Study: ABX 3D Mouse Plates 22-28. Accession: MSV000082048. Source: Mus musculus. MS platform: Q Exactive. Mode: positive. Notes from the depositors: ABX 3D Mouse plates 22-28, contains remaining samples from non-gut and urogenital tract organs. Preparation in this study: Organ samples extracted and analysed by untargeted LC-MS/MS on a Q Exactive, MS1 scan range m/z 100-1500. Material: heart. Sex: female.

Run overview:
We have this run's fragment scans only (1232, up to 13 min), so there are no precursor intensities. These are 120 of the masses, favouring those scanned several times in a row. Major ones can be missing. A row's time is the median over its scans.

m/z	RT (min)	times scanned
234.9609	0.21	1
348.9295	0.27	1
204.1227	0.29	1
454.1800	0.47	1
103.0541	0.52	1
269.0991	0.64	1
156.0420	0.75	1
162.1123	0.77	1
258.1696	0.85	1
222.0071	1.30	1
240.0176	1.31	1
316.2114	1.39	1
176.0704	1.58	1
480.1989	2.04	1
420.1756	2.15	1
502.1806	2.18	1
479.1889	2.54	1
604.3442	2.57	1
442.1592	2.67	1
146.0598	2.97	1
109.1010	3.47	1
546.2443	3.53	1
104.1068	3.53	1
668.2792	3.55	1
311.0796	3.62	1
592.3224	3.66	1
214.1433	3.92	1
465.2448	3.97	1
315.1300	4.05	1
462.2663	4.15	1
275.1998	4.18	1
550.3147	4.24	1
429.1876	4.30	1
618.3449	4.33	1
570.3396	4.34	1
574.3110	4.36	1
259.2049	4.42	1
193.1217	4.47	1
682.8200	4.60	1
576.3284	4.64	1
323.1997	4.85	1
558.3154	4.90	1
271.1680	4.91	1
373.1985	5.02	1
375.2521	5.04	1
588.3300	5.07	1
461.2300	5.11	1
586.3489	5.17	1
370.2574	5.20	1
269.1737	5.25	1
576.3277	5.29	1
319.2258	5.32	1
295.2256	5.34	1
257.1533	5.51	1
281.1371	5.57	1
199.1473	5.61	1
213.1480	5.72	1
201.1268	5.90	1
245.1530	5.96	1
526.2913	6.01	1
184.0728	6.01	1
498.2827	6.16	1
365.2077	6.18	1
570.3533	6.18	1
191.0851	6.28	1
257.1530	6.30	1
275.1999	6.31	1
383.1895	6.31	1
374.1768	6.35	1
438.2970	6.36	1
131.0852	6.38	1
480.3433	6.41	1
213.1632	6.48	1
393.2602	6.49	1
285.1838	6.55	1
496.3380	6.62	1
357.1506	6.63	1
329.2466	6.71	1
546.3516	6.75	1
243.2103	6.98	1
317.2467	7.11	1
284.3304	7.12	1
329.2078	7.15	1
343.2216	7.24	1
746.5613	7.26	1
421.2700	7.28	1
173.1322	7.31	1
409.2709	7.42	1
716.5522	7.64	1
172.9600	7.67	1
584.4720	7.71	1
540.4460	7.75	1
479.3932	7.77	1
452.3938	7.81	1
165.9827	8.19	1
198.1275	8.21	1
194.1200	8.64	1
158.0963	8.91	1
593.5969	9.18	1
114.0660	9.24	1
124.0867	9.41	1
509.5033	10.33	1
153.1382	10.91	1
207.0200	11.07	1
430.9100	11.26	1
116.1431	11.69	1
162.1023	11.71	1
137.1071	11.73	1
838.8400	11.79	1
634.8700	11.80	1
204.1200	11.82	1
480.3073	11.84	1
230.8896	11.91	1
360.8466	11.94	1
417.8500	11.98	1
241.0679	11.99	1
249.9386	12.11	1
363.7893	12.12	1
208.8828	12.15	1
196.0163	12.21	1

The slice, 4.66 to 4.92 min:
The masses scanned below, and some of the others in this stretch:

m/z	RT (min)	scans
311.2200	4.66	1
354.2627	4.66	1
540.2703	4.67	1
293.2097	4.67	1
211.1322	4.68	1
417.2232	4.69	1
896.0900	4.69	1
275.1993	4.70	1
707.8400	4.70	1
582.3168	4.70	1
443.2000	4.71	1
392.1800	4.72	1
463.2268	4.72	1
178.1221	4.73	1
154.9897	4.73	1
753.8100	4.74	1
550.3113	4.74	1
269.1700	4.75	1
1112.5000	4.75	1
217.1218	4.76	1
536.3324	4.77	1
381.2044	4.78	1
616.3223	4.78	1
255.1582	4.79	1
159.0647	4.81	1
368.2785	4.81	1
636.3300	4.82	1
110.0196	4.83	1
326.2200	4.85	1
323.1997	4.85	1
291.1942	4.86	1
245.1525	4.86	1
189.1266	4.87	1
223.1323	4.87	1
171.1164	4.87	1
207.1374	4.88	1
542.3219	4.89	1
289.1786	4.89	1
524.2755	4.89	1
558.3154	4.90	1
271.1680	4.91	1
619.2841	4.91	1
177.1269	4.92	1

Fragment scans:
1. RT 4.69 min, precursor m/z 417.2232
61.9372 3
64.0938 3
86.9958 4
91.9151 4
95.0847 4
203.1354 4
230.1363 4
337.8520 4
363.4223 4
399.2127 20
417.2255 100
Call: Best ion formula, uncertain: C22H34NaO6+.

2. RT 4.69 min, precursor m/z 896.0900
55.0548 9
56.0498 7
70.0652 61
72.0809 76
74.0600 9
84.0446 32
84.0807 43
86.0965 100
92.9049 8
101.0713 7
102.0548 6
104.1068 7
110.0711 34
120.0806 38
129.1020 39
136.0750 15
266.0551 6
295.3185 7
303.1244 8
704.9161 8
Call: Fragments with one fitting formula: 129.1020 C6H13N2O+, 120.0806 C8H10N+, 110.0711 C5H8N3+, 104.1068 C5H14NO+, 102.0548 C4H8NO2+, 101.0713 C4H9N2O+, 86.0965 C5H12N+, 84.0807 C5H10N+, 84.0446 C4H6NO+, 74.0600 C3H8NO+, 72.0809 C4H10N+, 70.0652 C4H8N+, 56.0498 C3H6N+, 55.0548 C4H7+.

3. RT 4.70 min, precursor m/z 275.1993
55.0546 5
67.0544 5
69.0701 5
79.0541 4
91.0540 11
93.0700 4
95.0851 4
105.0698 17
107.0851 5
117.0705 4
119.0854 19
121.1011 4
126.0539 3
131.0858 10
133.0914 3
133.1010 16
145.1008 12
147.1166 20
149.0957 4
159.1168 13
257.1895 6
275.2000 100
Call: Composition C18H27O2+; not identified further. Confidence 1.00.
Fragment ions: 275.2000 = precursor; 257.1895 = C18H25O+; 159.1168 = C12H15+; 149.0957 = C10H13O+; 147.1166 = C11H15+; 145.1008 = C11H13+; 133.1010 = C10H13+; 131.0858 = C10H11+; 121.1011 = C9H13+; 119.0854 = C9H11+; 117.0705 = C9H9+; 107.0851 = C8H11+; 105.0698 = C8H9+; 95.0851 = C7H11+; 93.0700 = C7H9+; 91.0540 = C7H7+; 79.0541 = C6H7+; 69.0701 = C5H9+; 67.0544 = C5H7+; 55.0546 = C4H7+

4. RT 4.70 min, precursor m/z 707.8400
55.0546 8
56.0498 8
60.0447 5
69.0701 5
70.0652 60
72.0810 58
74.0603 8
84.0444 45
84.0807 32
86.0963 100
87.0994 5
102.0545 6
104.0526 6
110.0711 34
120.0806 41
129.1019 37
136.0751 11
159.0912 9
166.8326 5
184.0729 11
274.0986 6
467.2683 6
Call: Fragments with one fitting formula: 159.0912 C10H11N2+, 129.1019 C6H13N2O+, 120.0806 C8H10N+, 110.0711 C5H8N3+, 102.0545 C4H8NO2+, 86.0963 C5H12N+, 84.0807 C5H10N+, 84.0444 C4H6NO+, 74.0603 C3H8NO+, 72.0810 C4H10N+, 70.0652 C4H8N+, 69.0701 C5H9+, 60.0447 C2H6NO+, 56.0498 C3H6N+, 55.0546 C4H7+.

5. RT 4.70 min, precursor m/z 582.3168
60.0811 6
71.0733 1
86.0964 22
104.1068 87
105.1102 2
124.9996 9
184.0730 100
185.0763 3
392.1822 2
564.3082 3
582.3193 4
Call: Best ion formula, uncertain: C30H49NO8P+. Confidence 0.76.
Fragment ions: 582.3193 = precursor; 184.0730 = C5H15NO4P+; 124.9996 = C2H6O4P+; 104.1068 = C5H14NO+; 86.0964 = C5H12N+; 60.0811 = C3H10N+

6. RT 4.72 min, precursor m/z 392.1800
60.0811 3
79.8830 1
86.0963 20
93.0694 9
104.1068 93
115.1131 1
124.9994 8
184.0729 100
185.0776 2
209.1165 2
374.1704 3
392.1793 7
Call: Best ion formula, uncertain: C15H32NNaO7P+. Confidence 0.72.
Fragment ions: 392.1793 = precursor; 104.1068 = C5H14NO+; 93.0694 = C7H9+; 86.0963 = C5H12N+

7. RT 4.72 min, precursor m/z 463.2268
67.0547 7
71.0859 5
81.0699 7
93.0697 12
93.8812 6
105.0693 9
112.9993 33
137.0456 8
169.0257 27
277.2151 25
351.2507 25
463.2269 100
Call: Ranked ion formulas (unconfirmed): C19H32N6NaO6+, score 0.61. The first would be C19H32N6O6 as [M+Na]+. Under C19H32N6NaO6+: fragment formulas: 351.2507 C17H31N6O2+, 169.0257 C9H6NaO2+, 137.0456 C5H5N4O+, 105.0693 C8H9+, 93.0697 C7H9+, 81.0699 C6H9+, 71.0859 C5H11+, 67.0547 C5H7+.

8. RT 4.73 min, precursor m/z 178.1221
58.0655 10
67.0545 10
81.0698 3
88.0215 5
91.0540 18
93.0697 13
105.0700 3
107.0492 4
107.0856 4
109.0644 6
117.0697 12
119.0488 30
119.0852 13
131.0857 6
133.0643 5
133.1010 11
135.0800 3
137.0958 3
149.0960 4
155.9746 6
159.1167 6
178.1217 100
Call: Composition C11H16NO+; not identified further. Confidence 0.94.
Fragment ions: 178.1217 = precursor; 149.0960 = C10H13O+; 137.0958 = C9H13O+; 135.0800 = C9H11O+; 133.1010 = C10H13+; 133.0643 = C9H9O+; 131.0857 = C10H11+; 119.0852 = C9H11+; 119.0488 = C8H7O+; 117.0697 = C9H9+; 109.0644 = C7H9O+; 107.0856 = C8H11+; 107.0492 = C7H7O+; 105.0700 = C8H9+; 93.0697 = C7H9+; 91.0540 = C7H7+; 81.0698 = C6H9+; 67.0545 = C5H7+; 58.0655 = C3H8N+

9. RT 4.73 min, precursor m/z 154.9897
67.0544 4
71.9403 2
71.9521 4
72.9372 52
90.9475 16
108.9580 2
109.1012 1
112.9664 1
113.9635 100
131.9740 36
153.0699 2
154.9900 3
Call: Likely inorganic or metal-containing ion. Confidence 0.80.

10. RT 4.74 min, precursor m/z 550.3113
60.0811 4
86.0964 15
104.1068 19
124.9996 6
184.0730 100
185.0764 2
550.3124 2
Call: Composition C26H49NO9P+; not identified further. Confidence 0.93. Class: Glycerophospholipids.
Fragment ions: 550.3124 = precursor; 184.0730 = C5H15NO4P+; 124.9996 = C2H6O4P+; 104.1068 = C5H14NO+; 86.0964 = C5H12N+

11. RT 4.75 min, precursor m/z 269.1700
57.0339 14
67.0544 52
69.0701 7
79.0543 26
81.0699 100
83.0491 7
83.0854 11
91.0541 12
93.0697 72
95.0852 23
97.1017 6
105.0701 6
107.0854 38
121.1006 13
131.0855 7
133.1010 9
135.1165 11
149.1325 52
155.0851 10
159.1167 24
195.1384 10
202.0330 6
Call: Fragments with one fitting formula: 149.1325 C11H17+, 107.0854 C8H11+, 105.0701 C8H9+, 97.1017 C7H13+, 93.0697 C7H9+, 91.0541 C7H7+, 83.0854 C6H11+, 83.0491 C5H7O+, 81.0699 C6H9+, 79.0543 C6H7+, 69.0701 C5H9+, 67.0544 C5H7+, 57.0339 C3H5O+. Ranked ion formulas (unconfirmed): C19H22F+, score 0.11.

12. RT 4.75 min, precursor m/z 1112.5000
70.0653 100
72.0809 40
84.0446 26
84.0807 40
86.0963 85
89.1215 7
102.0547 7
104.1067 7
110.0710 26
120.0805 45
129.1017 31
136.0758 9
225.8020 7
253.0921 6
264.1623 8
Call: Fragments with one fitting formula: 136.0758 C8H10NO+, 120.0805 C8H10N+, 110.0710 C5H8N3+, 104.1067 C5H14NO+, 102.0547 C4H8NO2+, 86.0963 C5H12N+, 84.0807 C5H10N+, 84.0446 C4H6NO+, 72.0809 C4H10N+, 70.0653 C4H8N+.

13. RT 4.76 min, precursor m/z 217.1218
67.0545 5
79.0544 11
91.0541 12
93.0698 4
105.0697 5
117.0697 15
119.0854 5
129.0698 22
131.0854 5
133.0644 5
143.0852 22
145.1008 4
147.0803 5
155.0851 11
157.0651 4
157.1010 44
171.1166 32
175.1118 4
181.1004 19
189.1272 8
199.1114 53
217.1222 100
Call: Composition C14H17O2+; not identified further. Confidence 1.00.
Fragment ions: 217.1222 = precursor; 199.1114 = C14H15O+; 189.1272 = C13H17O+; 181.1004 = C14H13+; 175.1118 = C12H15O+; 171.1166 = C13H15+; 157.1010 = C12H13+; 157.0651 = C11H9O+; 155.0851 = C12H11+; 147.0803 = C10H11O+; 145.1008 = C11H13+; 143.0852 = C11H11+; 133.0644 = C9H9O+; 131.0854 = C10H11+; 129.0698 = C10H9+; 119.0854 = C9H11+; 117.0697 = C9H9+; 105.0697 = C8H9+; 93.0698 = C7H9+; 91.0541 = C7H7+; 79.0544 = C6H7+; 67.0545 = C5H7+

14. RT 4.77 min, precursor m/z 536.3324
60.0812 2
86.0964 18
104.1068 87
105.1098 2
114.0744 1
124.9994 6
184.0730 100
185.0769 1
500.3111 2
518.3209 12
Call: A weak lead: LPC 18:2;O, C26H50NO8P, [M+H]+. Confidence 0.95.
Fragment ions: 184.0730 = C5H15NO4P+; 124.9994 = C2H6O4P+; 104.1068 = C5H14NO+; 86.0964 = C5H12N+

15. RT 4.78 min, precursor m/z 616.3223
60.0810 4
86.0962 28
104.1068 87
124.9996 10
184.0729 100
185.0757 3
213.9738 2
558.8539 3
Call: A weak lead: LPC 22:6;O3, C30H50NO10P, [M+H]+. Confidence 0.66.
Fragment ions: 184.0729 = C5H15NO4P+; 124.9996 = C2H6O4P+; 104.1068 = C5H14NO+; 86.0962 = C5H12N+; 60.0810 = C3H10N+

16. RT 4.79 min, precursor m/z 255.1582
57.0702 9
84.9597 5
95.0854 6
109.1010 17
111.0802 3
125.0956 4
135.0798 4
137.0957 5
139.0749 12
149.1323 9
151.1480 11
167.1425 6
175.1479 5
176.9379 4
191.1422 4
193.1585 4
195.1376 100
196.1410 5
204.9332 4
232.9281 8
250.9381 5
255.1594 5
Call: Ion C14H23O4+, likely [M+H]+ of C14H22O4; structure open. Confidence 0.90.
Fragment ions: 255.1594 = precursor; 195.1376 = C12H19O2+; 175.1479 = C13H19+; 167.1425 = C11H19O+; 151.1480 = C11H19+; 149.1323 = C11H17+; 139.0749 = C8H11O2+; 137.0957 = C9H13O+; 135.0798 = C9H11O+; 109.1010 = C8H13+; 95.0854 = C7H11+; 57.0702 = C4H9+

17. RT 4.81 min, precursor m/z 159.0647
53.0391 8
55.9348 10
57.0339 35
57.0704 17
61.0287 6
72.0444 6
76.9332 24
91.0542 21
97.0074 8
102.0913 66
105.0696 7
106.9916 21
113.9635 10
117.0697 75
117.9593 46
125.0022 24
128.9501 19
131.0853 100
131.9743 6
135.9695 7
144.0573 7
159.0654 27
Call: Best ion formula, uncertain: C7H11O4+. A better scan would help confirm this.

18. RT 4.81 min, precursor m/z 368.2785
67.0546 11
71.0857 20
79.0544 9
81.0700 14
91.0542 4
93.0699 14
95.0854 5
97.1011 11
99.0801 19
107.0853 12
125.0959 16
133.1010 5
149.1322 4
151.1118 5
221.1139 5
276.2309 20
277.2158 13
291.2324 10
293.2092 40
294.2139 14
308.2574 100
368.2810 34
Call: Composition C21H38NO4+; not identified further. Confidence 0.98.
Fragment ions: 368.2810 = precursor; 308.2574 = C19H34NO2+; 291.2324 = C19H31O2+; 277.2158 = C18H29O2+; 276.2309 = C18H30NO+; 151.1118 = C10H15O+; 149.1322 = C11H17+; 133.1010 = C10H13+; 125.0959 = C8H13O+; 107.0853 = C8H11+; 99.0801 = C6H11O+; 97.1011 = C7H13+; 95.0854 = C7H11+; 93.0699 = C7H9+; 91.0542 = C7H7+; 81.0700 = C6H9+; 79.0544 = C6H7+; 71.0857 = C5H11+; 67.0546 = C5H7+

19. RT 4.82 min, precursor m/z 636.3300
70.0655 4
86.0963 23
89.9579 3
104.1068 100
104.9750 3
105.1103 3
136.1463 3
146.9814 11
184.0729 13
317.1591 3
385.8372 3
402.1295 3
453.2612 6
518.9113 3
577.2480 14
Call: Fragments with one fitting formula: 104.1068 C5H14NO+, 86.0963 C5H12N+.

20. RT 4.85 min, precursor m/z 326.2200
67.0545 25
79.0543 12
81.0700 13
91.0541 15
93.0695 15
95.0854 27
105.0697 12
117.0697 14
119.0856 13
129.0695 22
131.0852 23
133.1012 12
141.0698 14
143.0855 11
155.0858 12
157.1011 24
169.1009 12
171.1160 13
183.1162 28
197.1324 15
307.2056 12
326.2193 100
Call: Fragments with one fitting formula: 171.1160 C13H15+, 157.1011 C12H13+, 143.0855 C11H11+, 133.1012 C10H13+, 131.0852 C10H11+, 129.0695 C10H9+, 119.0856 C9H11+, 117.0697 C9H9+, 105.0697 C8H9+, 95.0854 C7H11+, 93.0695 C7H9+, 91.0541 C7H7+, 81.0700 C6H9+, 79.0543 C6H7+, 67.0545 C5H7+.

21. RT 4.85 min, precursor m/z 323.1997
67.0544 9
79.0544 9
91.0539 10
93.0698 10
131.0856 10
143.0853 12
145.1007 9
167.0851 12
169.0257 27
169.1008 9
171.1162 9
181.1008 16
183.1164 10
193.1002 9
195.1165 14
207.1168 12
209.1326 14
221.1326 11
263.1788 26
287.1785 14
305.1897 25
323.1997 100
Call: Composition C22H27O2+; not identified further. Confidence 1.00.
Fragment ions: 323.1997 = precursor; 305.1897 = C22H25O+; 287.1785 = C22H23+; 263.1788 = C20H23+; 221.1326 = C17H17+; 209.1326 = C16H17+; 207.1168 = C16H15+; 195.1165 = C15H15+; 193.1002 = C15H13+; 183.1164 = C14H15+; 181.1008 = C14H13+; 171.1162 = C13H15+; 169.1008 = C13H13+; 167.0851 = C13H11+; 145.1007 = C11H13+; 143.0853 = C11H11+; 131.0856 = C10H11+; 93.0698 = C7H9+; 91.0539 = C7H7+; 79.0544 = C6H7+; 67.0544 = C5H7+

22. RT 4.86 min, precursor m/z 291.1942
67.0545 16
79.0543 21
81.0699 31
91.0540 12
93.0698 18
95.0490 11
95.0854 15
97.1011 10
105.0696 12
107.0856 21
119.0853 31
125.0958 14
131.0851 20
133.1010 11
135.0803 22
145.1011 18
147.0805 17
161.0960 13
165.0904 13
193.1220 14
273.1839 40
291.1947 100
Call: Composition C18H27O3+; not identified further. Confidence 1.00.
Fragment ions: 291.1947 = precursor; 273.1839 = C18H25O2+; 193.1220 = C12H17O2+; 165.0904 = C10H13O2+; 161.0960 = C11H13O+; 147.0805 = C10H11O+; 145.1011 = C11H13+; 135.0803 = C9H11O+; 133.1010 = C10H13+; 131.0851 = C10H11+; 125.0958 = C8H13O+; 119.0853 = C9H11+; 107.0856 = C8H11+; 105.0696 = C8H9+; 97.1011 = C7H13+; 95.0854 = C7H11+; 95.0490 = C6H7O+; 93.0698 = C7H9+; 91.0540 = C7H7+; 81.0699 = C6H9+; 79.0543 = C6H7+; 67.0545 = C5H7+

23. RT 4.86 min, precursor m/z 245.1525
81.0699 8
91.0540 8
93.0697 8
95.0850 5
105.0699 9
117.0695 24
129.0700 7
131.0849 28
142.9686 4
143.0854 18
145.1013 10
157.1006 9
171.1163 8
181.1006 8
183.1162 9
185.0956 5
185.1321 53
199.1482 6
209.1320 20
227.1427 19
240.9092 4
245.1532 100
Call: Composition C16H21O2+; not identified further. Confidence 1.00.
Fragment ions: 245.1532 = precursor; 227.1427 = C16H19O+; 209.1320 = C16H17+; 199.1482 = C15H19+; 185.1321 = C14H17+; 185.0956 = C13H13O+; 183.1162 = C14H15+; 181.1006 = C14H13+; 171.1163 = C13H15+; 157.1006 = C12H13+; 145.1013 = C11H13+; 143.0854 = C11H11+; 131.0849 = C10H11+; 129.0700 = C10H9+; 117.0695 = C9H9+; 105.0699 = C8H9+; 95.0850 = C7H11+; 93.0697 = C7H9+; 91.0540 = C7H7+; 81.0699 = C6H9+

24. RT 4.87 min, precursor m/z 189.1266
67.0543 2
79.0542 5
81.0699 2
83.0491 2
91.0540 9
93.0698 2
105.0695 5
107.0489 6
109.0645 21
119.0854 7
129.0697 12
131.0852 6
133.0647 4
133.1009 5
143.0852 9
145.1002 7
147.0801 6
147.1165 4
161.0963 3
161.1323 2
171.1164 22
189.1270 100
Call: Composition C13H17O+; not identified further. Confidence 1.00.
Fragment ions: 189.1270 = precursor; 171.1164 = C13H15+; 161.1323 = C12H17+; 161.0963 = C11H13O+; 147.1165 = C11H15+; 147.0801 = C10H11O+; 145.1002 = C11H13+; 143.0852 = C11H11+; 133.1009 = C10H13+; 133.0647 = C9H9O+; 131.0852 = C10H11+; 129.0697 = C10H9+; 119.0854 = C9H11+; 109.0645 = C7H9O+; 107.0489 = C7H7O+; 105.0695 = C8H9+; 93.0698 = C7H9+; 91.0540 = C7H7+; 83.0491 = C5H7O+; 81.0699 = C6H9+; 79.0542 = C6H7+; 67.0543 = C5H7+

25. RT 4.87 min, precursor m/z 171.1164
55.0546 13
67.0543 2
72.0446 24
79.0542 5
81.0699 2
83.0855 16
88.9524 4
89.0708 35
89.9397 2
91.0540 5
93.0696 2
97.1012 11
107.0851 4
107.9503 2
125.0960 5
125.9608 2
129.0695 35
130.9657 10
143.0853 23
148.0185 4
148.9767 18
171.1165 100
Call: Best ion formula, uncertain: C13H15+. Possibly formed in the source.

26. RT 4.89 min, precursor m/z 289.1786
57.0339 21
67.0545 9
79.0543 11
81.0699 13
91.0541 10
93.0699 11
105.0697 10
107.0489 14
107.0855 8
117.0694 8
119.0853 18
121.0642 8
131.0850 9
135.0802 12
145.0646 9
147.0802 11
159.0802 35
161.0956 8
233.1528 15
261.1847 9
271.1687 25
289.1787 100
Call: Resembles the [M+H-H2O]+ spectrum of FA 18:4;O (m/z 275.2006); the precursor differs by +O -H2. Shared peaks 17, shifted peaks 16. Ion formula C18H25O3+. The scaffold is a hypothesis.
Fragment ions: 289.1787 = precursor; 271.1687 = C18H23O2+; 233.1528 = C15H21O2+; 161.0956 = C11H13O+; 159.0802 = C11H11O+; 147.0802 = C10H11O+; 145.0646 = C10H9O+; 135.0802 = C9H11O+; 131.0850 = C10H11+; 121.0642 = C8H9O+; 119.0853 = C9H11+; 117.0694 = C9H9+; 107.0855 = C8H11+; 107.0489 = C7H7O+; 105.0697 = C8H9+; 93.0699 = C7H9+; 91.0541 = C7H7+; 81.0699 = C6H9+; 79.0543 = C6H7+; 67.0545 = C5H7+; 57.0339 = C3H5O+

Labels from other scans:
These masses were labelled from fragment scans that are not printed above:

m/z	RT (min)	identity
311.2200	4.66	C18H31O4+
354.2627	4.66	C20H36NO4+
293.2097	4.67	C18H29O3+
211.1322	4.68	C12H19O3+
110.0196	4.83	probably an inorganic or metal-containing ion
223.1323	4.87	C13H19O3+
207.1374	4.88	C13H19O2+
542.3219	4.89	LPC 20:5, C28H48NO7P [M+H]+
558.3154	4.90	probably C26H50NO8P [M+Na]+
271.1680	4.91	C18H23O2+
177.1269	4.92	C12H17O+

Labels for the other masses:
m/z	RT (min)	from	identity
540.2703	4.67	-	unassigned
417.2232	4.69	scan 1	tentatively C22H34NaO6+
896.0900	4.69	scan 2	unassigned
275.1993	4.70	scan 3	C18H27O2+
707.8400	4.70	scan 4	unassigned
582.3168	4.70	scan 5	tentatively C30H49NO8P+
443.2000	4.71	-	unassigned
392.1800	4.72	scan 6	tentatively C15H32NNaO7P+
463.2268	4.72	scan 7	unassigned
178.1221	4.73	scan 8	C11H16NO+
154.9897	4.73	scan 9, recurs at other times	probably an inorganic or metal-containing ion (perhaps background, or a peak's tail)
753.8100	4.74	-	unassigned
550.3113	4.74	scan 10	C26H49NO9P+
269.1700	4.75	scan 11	unassigned
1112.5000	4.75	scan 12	unassigned
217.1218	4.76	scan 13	C14H17O2+
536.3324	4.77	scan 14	tentatively LPC 18:2;O, C26H50NO8P [M+H]+
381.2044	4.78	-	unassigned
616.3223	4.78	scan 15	tentatively LPC 22:6;O3, C30H50NO10P [M+H]+
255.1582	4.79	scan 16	probably C14H22O4 [M+H]+
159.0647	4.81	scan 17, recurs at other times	tentatively C7H11O4+ (perhaps background, or a peak's tail)
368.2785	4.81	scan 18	C21H38NO4+
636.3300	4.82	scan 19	unassigned
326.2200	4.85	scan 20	unassigned
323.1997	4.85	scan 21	C22H27O2+
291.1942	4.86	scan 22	C18H27O3+
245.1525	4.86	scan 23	C16H21O2+
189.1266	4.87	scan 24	C13H17O+
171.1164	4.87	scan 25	tentatively C13H15+
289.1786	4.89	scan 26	C18H25O3+
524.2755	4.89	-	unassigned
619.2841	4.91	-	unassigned